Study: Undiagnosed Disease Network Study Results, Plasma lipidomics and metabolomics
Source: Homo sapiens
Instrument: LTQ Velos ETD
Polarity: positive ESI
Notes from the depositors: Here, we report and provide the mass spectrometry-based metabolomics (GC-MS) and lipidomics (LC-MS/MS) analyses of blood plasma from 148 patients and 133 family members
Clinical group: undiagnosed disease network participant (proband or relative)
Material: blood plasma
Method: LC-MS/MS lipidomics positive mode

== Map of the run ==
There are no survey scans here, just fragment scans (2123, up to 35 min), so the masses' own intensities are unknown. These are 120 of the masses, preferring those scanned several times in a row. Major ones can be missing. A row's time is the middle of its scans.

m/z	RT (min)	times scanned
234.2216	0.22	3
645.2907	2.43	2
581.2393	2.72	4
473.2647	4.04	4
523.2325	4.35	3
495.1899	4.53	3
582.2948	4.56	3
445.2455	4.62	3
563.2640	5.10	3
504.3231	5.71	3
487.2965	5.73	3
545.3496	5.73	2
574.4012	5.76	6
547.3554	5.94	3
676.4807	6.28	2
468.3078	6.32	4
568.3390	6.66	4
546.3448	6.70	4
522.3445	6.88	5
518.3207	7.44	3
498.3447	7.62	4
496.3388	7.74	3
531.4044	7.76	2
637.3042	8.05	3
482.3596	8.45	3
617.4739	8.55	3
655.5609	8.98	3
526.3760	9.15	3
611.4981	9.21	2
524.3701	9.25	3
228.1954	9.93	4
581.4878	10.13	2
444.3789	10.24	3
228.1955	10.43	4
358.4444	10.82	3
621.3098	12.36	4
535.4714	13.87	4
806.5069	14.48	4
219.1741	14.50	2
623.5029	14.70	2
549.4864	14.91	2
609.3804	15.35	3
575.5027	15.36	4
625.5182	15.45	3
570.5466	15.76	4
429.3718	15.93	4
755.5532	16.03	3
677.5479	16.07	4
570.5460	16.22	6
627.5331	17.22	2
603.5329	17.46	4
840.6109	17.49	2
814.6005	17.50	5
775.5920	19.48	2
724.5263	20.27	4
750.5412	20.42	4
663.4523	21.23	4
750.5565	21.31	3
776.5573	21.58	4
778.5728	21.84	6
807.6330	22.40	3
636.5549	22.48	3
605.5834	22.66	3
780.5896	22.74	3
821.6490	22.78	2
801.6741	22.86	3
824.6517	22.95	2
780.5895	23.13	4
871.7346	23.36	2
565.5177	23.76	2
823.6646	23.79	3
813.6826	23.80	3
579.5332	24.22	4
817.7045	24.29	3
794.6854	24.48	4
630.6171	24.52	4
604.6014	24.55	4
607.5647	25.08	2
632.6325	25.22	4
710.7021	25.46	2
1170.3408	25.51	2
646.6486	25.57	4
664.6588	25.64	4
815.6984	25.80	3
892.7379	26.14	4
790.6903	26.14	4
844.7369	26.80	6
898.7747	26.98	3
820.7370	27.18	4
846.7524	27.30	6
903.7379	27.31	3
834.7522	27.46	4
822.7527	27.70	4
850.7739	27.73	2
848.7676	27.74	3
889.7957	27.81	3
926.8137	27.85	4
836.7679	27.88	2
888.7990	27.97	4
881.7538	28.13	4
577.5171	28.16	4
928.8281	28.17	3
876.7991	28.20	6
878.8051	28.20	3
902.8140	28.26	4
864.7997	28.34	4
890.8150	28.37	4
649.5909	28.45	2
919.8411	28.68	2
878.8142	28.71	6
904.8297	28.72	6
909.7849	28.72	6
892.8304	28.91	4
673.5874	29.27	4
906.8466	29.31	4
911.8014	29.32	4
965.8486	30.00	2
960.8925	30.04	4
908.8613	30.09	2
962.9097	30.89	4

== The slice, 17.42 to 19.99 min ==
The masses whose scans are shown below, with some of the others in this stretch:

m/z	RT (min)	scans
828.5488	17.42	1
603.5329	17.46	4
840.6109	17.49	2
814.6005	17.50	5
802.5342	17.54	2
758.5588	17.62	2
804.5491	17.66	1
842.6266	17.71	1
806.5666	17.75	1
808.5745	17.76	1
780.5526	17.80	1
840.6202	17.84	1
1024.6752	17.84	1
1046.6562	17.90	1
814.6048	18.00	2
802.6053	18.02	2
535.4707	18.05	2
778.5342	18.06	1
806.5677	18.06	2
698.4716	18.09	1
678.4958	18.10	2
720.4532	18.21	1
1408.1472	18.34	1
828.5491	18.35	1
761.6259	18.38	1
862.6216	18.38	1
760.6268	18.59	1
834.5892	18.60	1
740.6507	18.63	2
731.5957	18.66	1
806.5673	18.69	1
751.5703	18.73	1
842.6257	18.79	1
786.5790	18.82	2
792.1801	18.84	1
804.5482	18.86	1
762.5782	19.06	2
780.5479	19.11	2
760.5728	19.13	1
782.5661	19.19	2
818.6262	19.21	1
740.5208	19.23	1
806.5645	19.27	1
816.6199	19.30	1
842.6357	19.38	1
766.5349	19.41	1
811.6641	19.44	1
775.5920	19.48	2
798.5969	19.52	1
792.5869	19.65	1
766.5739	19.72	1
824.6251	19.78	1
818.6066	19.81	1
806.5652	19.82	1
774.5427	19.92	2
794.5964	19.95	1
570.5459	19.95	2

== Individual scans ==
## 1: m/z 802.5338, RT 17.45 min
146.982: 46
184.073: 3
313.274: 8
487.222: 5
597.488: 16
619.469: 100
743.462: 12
Ion C44H78NNaO8P+, likely [M+Na]+ of C44H78NO8P; structure open. Likely class: Glycerophospholipids.
Assigned peaks: 146.982: C2H5NaO4P+ | 313.274: C19H37O3+ | 487.222: C25H37NaO6P+ | 597.488: C39H65O4+ | 743.462: C41H69NaO8P+

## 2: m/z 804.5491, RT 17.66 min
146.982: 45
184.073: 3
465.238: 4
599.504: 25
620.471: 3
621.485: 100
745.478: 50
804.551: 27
Ion C44H80NNaO8P+, likely [M+Na]+ of C44H80NO8P; structure open. Likely class: Glycerophospholipids.
Assigned peaks: 146.982: C2H5NaO4P+ | 599.504: C39H67O4+ | 745.478: C41H71NaO8P+ | 804.551: C44H80NNaO8P+ (precursor)

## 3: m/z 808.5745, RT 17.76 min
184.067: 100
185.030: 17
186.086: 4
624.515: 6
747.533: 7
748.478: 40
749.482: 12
Ion formula probably C46H81NO8P+. The selected precursor is its M+2 isotope peak.

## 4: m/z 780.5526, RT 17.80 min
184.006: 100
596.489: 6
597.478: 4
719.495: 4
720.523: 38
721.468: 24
Ion formula probably C44H79NO8P+.

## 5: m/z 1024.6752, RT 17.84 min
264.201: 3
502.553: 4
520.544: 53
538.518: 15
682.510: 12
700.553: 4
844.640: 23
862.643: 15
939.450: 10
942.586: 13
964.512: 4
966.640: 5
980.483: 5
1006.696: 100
Ion formula probably C52H98NO18+. Much of the strong signal is not assigned to this ion.

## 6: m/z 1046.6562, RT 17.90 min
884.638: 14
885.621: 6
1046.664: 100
Ion formula probably C52H97NNaO18+. A better scan would help confirm this.

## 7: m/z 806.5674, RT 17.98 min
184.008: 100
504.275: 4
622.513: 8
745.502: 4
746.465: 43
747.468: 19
Ion formula probably C46H81NO8P+.

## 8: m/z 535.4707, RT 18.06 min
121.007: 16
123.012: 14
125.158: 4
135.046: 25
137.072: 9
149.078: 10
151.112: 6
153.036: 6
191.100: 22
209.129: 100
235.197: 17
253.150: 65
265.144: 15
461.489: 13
Composition C34H63O4+; not identified further. A better scan would help confirm this. Much of the strong signal is not assigned to this ion.

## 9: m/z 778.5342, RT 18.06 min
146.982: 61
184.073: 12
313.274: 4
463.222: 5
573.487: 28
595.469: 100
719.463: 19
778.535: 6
Ion formula probably C42H78NNaO8P+.
Assigned peaks: 146.982: C2H5NaO4P+ | 463.222: C23H37NaO6P+ | 573.487: C37H65O4+ | 719.463: C39H69NaO8P+ | 778.535: C42H78NNaO8P+ (precursor)

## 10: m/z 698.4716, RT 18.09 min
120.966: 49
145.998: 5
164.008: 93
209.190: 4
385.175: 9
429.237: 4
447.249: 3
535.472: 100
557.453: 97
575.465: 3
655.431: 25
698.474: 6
Ion C36H70NNaO8P+, likely [M+Na]+ of C36H70NO8P; structure open. Likely class: Glycerophospholipids.
Assigned peaks: 145.998: C2H6NNaO3P+ | 164.008: C2H8NNaO4P+ | 385.175: C17H31NaO6P+ | 429.237: C20H39NaO6P+ | 535.472: C34H63O4+ | 557.453: C34H62NaO4+ | 655.431: C34H65NaO8P+ | 698.474: C36H70NNaO8P+ (precursor)

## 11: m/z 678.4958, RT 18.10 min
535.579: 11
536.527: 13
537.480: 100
Ion formula probably C36H71NO8P+. The selected precursor is its M+2 isotope peak.

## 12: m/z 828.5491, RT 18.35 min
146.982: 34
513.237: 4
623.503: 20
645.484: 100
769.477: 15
Ion C46H80NNaO8P+, likely [M+Na]+ of C46H80NO8P; structure open. Likely class: Glycerophospholipids.
Assigned peaks: 146.982: C2H5NaO4P+ | 769.477: C43H71NaO8P+

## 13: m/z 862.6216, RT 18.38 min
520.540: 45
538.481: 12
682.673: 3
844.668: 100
Composition C46H88NO13+; not identified further. A better scan would help confirm this. Much of the strong signal is not assigned to this ion.

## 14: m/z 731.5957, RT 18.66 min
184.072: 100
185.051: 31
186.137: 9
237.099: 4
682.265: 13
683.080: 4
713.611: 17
Ion formula probably C41H82N2O6P+. The selected precursor is its M+2 isotope peak.

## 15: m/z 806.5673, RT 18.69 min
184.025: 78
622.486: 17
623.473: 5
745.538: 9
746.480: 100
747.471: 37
Ion formula probably C46H81NO8P+. Much of the strong signal is not assigned to this ion.

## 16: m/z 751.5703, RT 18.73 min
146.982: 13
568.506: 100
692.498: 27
[M+Na]+ of SM 36:2;O2, C41H81N2O6P.
Assigned peaks: 146.982: C2H5NaO4P+ | 692.498: C38H72NNaO6P+

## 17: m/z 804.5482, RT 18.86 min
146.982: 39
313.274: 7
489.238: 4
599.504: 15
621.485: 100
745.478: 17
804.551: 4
Ion C44H80NNaO8P+, likely [M+Na]+ of C44H80NO8P; structure open. Likely class: Glycerophospholipids.
Assigned peaks: 146.982: C2H5NaO4P+ | 313.274: C19H37O3+ | 489.238: C25H39NaO6P+ | 599.504: C39H67O4+ | 745.478: C41H71NaO8P+ | 804.551: C44H80NNaO8P+ (precursor)

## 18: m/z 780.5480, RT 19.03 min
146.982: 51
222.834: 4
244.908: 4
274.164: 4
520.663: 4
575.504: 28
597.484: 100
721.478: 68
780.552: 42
Ion C42H80NNaO8P+, likely [M+Na]+ of C42H80NO8P; structure open.
Assigned peaks: 146.982: C2H5NaO4P+ | 274.164: C13H24NO5+ | 575.504: C37H67O4+ | 721.478: C39H71NaO8P+ | 780.552: C42H80NNaO8P+ (precursor)

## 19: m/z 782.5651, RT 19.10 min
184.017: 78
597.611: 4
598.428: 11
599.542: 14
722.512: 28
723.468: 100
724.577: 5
Ion formula probably C42H82NNaO8P+.
Assigned peaks: 599.542: C40H71O3+ | 722.512: C39H74NNaO7P+

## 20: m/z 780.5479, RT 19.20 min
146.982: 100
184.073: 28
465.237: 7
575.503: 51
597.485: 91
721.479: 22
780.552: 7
Ion C42H80NNaO8P+, likely [M+Na]+ of C42H80NO8P; structure open. Likely class: Glycerophospholipids.
Assigned peaks: 146.982: C2H5NaO4P+ | 465.237: C23H39NaO6P+ | 575.503: C37H67O4+ | 721.479: C39H71NaO8P+ | 780.552: C42H80NNaO8P+ (precursor)

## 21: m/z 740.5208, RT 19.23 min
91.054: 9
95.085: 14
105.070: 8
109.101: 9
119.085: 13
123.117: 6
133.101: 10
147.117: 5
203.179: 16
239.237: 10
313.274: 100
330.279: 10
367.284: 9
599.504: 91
Composition C41H75NO8P+; not identified further.
Assigned peaks: 91.054: C7H7+ | 95.085: C7H11+ | 105.070: C8H9+ | 109.101: C8H13+ | 119.085: C9H11+ | 123.117: C9H15+ | 133.101: C10H13+ | 147.117: C11H15+ | 203.179: C15H23+ | 239.237: C16H31O+ | 313.274: C19H37O3+ | 330.279: C22H36NO+ | 367.284: C22H39O4+ | 599.504: C39H67O4+

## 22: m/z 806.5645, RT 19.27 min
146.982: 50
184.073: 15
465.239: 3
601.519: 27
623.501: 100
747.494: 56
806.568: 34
Likely the lipid PC 36:3 (C44H82NO8P, [M+Na]+).
Assigned peaks: 146.982: C2H5NaO4P+ | 601.519: C39H69O4+ | 747.494: C41H73NaO8P+ | 806.568: C44H82NNaO8P+ (precursor)

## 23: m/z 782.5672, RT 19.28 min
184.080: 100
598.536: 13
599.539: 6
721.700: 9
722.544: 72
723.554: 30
Ion formula probably C44H81NO8P+. A better scan would help confirm this.

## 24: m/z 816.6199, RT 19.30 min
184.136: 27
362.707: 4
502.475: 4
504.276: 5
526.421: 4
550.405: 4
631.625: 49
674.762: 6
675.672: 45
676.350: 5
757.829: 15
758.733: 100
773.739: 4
Ion formula probably C44H87N3O8P+. Another ion of the same compound would help confirm this. Much of the strong signal is not assigned to this ion.

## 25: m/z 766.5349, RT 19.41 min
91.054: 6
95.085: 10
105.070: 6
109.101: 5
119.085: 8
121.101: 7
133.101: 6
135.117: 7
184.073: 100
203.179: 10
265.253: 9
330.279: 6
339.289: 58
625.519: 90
Composition C43H77NO8P+; not identified further. Likely class: Glycerophospholipids.
Assigned peaks: 91.054: C7H7+ | 95.085: C7H11+ | 105.070: C8H9+ | 109.101: C8H13+ | 119.085: C9H11+ | 121.101: C9H13+ | 133.101: C10H13+ | 135.117: C10H15+ | 184.073: C5H15NO4P+ | 203.179: C15H23+ | 265.253: C18H33O+ | 330.279: C22H36NO+ | 339.289: C21H39O3+ | 625.519: C41H69O4+

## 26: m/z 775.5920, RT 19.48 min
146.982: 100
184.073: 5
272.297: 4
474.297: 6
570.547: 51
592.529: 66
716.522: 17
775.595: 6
Ion formula probably C42H84N2O8P+. A better scan would help confirm this.
Assigned peaks: 184.073: C5H15NO4P+ | 474.297: C24H45NO6P+ | 570.547: C35H72NO4+ | 592.529: C37H70NO4+ | 716.522: C39H75NO8P+ | 775.595: C42H84N2O8P+ (precursor)

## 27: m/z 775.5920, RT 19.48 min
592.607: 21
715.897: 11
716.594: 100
Likely the lipid PC 34:2 (C42H80NO8P, [M+NH4]+). A better scan would help confirm this.
Assigned peaks: 716.594: C41H83NO6P+

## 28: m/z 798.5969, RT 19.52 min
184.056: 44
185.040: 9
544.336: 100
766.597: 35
Ion formula probably C45H85NO8P+. A better scan would help confirm this.

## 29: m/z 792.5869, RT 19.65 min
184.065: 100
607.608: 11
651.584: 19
Tentatively the lipid PC 38:4 (C46H84NO8P, [M+H-H2O]+). A better scan would help confirm this.
Assigned peaks: 651.584: C41H80O3P+

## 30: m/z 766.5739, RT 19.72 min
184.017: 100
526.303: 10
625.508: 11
Ion formula probably C44H81NO7P+.

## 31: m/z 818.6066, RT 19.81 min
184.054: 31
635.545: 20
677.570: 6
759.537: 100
Ion formula probably C48H85NO7P+. A better scan would help confirm this.

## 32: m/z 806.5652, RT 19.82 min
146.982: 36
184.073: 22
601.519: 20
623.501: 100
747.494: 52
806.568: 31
Likely the lipid PC 36:3 (C44H82NO8P, [M+Na]+).
Assigned peaks: 146.982: C2H5NaO4P+ | 601.519: C39H69O4+ | 747.494: C41H73NaO8P+ | 806.568: C44H82NNaO8P+ (precursor)

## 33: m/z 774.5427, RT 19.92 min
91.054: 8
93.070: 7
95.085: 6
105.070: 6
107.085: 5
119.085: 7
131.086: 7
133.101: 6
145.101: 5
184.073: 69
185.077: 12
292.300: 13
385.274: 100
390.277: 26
Composition C45H77NO7P+; not identified further. Likely class: Glycerophospholipids.
Assigned peaks: 91.054: C7H7+ | 93.070: C7H9+ | 95.085: C7H11+ | 105.070: C8H9+ | 107.085: C8H11+ | 119.085: C9H11+ | 131.086: C10H11+ | 133.101: C10H13+ | 145.101: C11H13+ | 184.073: C5H15NO4P+ | 292.300: C20H38N+ | 385.274: C25H37O3+ | 390.277: C20H41NO4P+

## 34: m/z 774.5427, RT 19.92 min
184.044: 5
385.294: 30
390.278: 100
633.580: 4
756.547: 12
Ion formula probably C45H77NO7P+. A better scan would help confirm this.

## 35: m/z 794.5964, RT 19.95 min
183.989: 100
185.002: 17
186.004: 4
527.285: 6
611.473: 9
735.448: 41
Ion formula probably C46H83NO7P+. The selected precursor is its M+2 isotope peak.

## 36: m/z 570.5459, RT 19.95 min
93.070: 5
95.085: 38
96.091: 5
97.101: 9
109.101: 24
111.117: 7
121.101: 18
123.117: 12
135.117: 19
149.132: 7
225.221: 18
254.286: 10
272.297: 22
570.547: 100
Fragments with one fitting formula: 149.132 C11H17+, 135.117 C10H15+, 123.117 C9H15+, 121.101 C9H13+, 111.117 C8H15+, 109.101 C8H13+, 97.101 C7H13+, 95.085 C7H11+, 93.070 C7H9+. Formula: undetermined. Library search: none.

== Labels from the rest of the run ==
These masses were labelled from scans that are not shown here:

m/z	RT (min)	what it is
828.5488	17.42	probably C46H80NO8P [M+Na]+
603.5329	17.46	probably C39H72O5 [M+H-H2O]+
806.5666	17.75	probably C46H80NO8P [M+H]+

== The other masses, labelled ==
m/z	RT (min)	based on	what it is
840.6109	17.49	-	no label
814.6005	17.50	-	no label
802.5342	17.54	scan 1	probably C44H78NO8P [M+Na]+
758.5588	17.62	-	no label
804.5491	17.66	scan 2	probably C44H80NO8P [M+Na]+
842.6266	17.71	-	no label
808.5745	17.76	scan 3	perhaps an isotope peak of C46H81NO8P+
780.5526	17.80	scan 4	tentatively C44H79NO8P+
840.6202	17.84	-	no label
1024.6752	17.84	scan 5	tentatively C52H98NO18+ (the spectrum may be mixed)
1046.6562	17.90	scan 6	tentatively C52H97NNaO18+
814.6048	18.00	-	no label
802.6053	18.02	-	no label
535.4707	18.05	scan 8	probably C34H63O4+ (the spectrum may be mixed)
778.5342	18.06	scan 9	tentatively C42H78NNaO8P+
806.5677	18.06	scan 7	tentatively C46H81NO8P+
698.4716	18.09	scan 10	probably C36H70NO8P [M+Na]+
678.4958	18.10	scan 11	perhaps an isotope peak of C36H71NO8P+
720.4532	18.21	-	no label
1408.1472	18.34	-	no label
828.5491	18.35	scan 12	probably C46H80NO8P [M+Na]+
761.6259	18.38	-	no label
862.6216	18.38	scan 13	probably C46H88NO13+ (the spectrum may be mixed)
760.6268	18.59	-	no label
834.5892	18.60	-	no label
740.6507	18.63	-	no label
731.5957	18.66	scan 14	perhaps an isotope peak of C41H82N2O6P+
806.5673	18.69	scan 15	tentatively C46H81NO8P+ (the spectrum may be mixed)
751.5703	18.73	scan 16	SM 36:2;O2, C41H81N2O6P [M+Na]+
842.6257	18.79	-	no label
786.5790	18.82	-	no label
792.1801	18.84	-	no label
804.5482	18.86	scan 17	probably C44H80NO8P [M+Na]+
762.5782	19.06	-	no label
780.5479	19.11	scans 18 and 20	probably C42H80NO8P [M+Na]+
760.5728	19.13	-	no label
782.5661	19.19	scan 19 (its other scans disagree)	tentatively C42H82NNaO8P+
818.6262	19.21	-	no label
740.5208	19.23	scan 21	C41H75NO8P+
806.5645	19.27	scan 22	likely PC 36:3, C44H82NO8P [M+Na]+
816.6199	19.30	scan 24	tentatively C44H87N3O8P+ (the spectrum may be mixed)
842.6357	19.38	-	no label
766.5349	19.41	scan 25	C43H77NO8P+
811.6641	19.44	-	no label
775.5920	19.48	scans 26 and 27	likely PC 34:2, C42H80NO8P [M+NH4]+
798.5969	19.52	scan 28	tentatively C45H85NO8P+
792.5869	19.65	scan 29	tentatively PC 38:4, C46H84NO8P [M+H-H2O]+
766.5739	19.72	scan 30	tentatively C44H81NO7P+
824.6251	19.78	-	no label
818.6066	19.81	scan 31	tentatively C48H85NO7P+
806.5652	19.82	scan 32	likely PC 36:3, C44H82NO8P [M+Na]+
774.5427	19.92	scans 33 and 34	C45H77NO7P+
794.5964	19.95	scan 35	perhaps an isotope peak of C46H83NO7P+
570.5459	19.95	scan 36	no label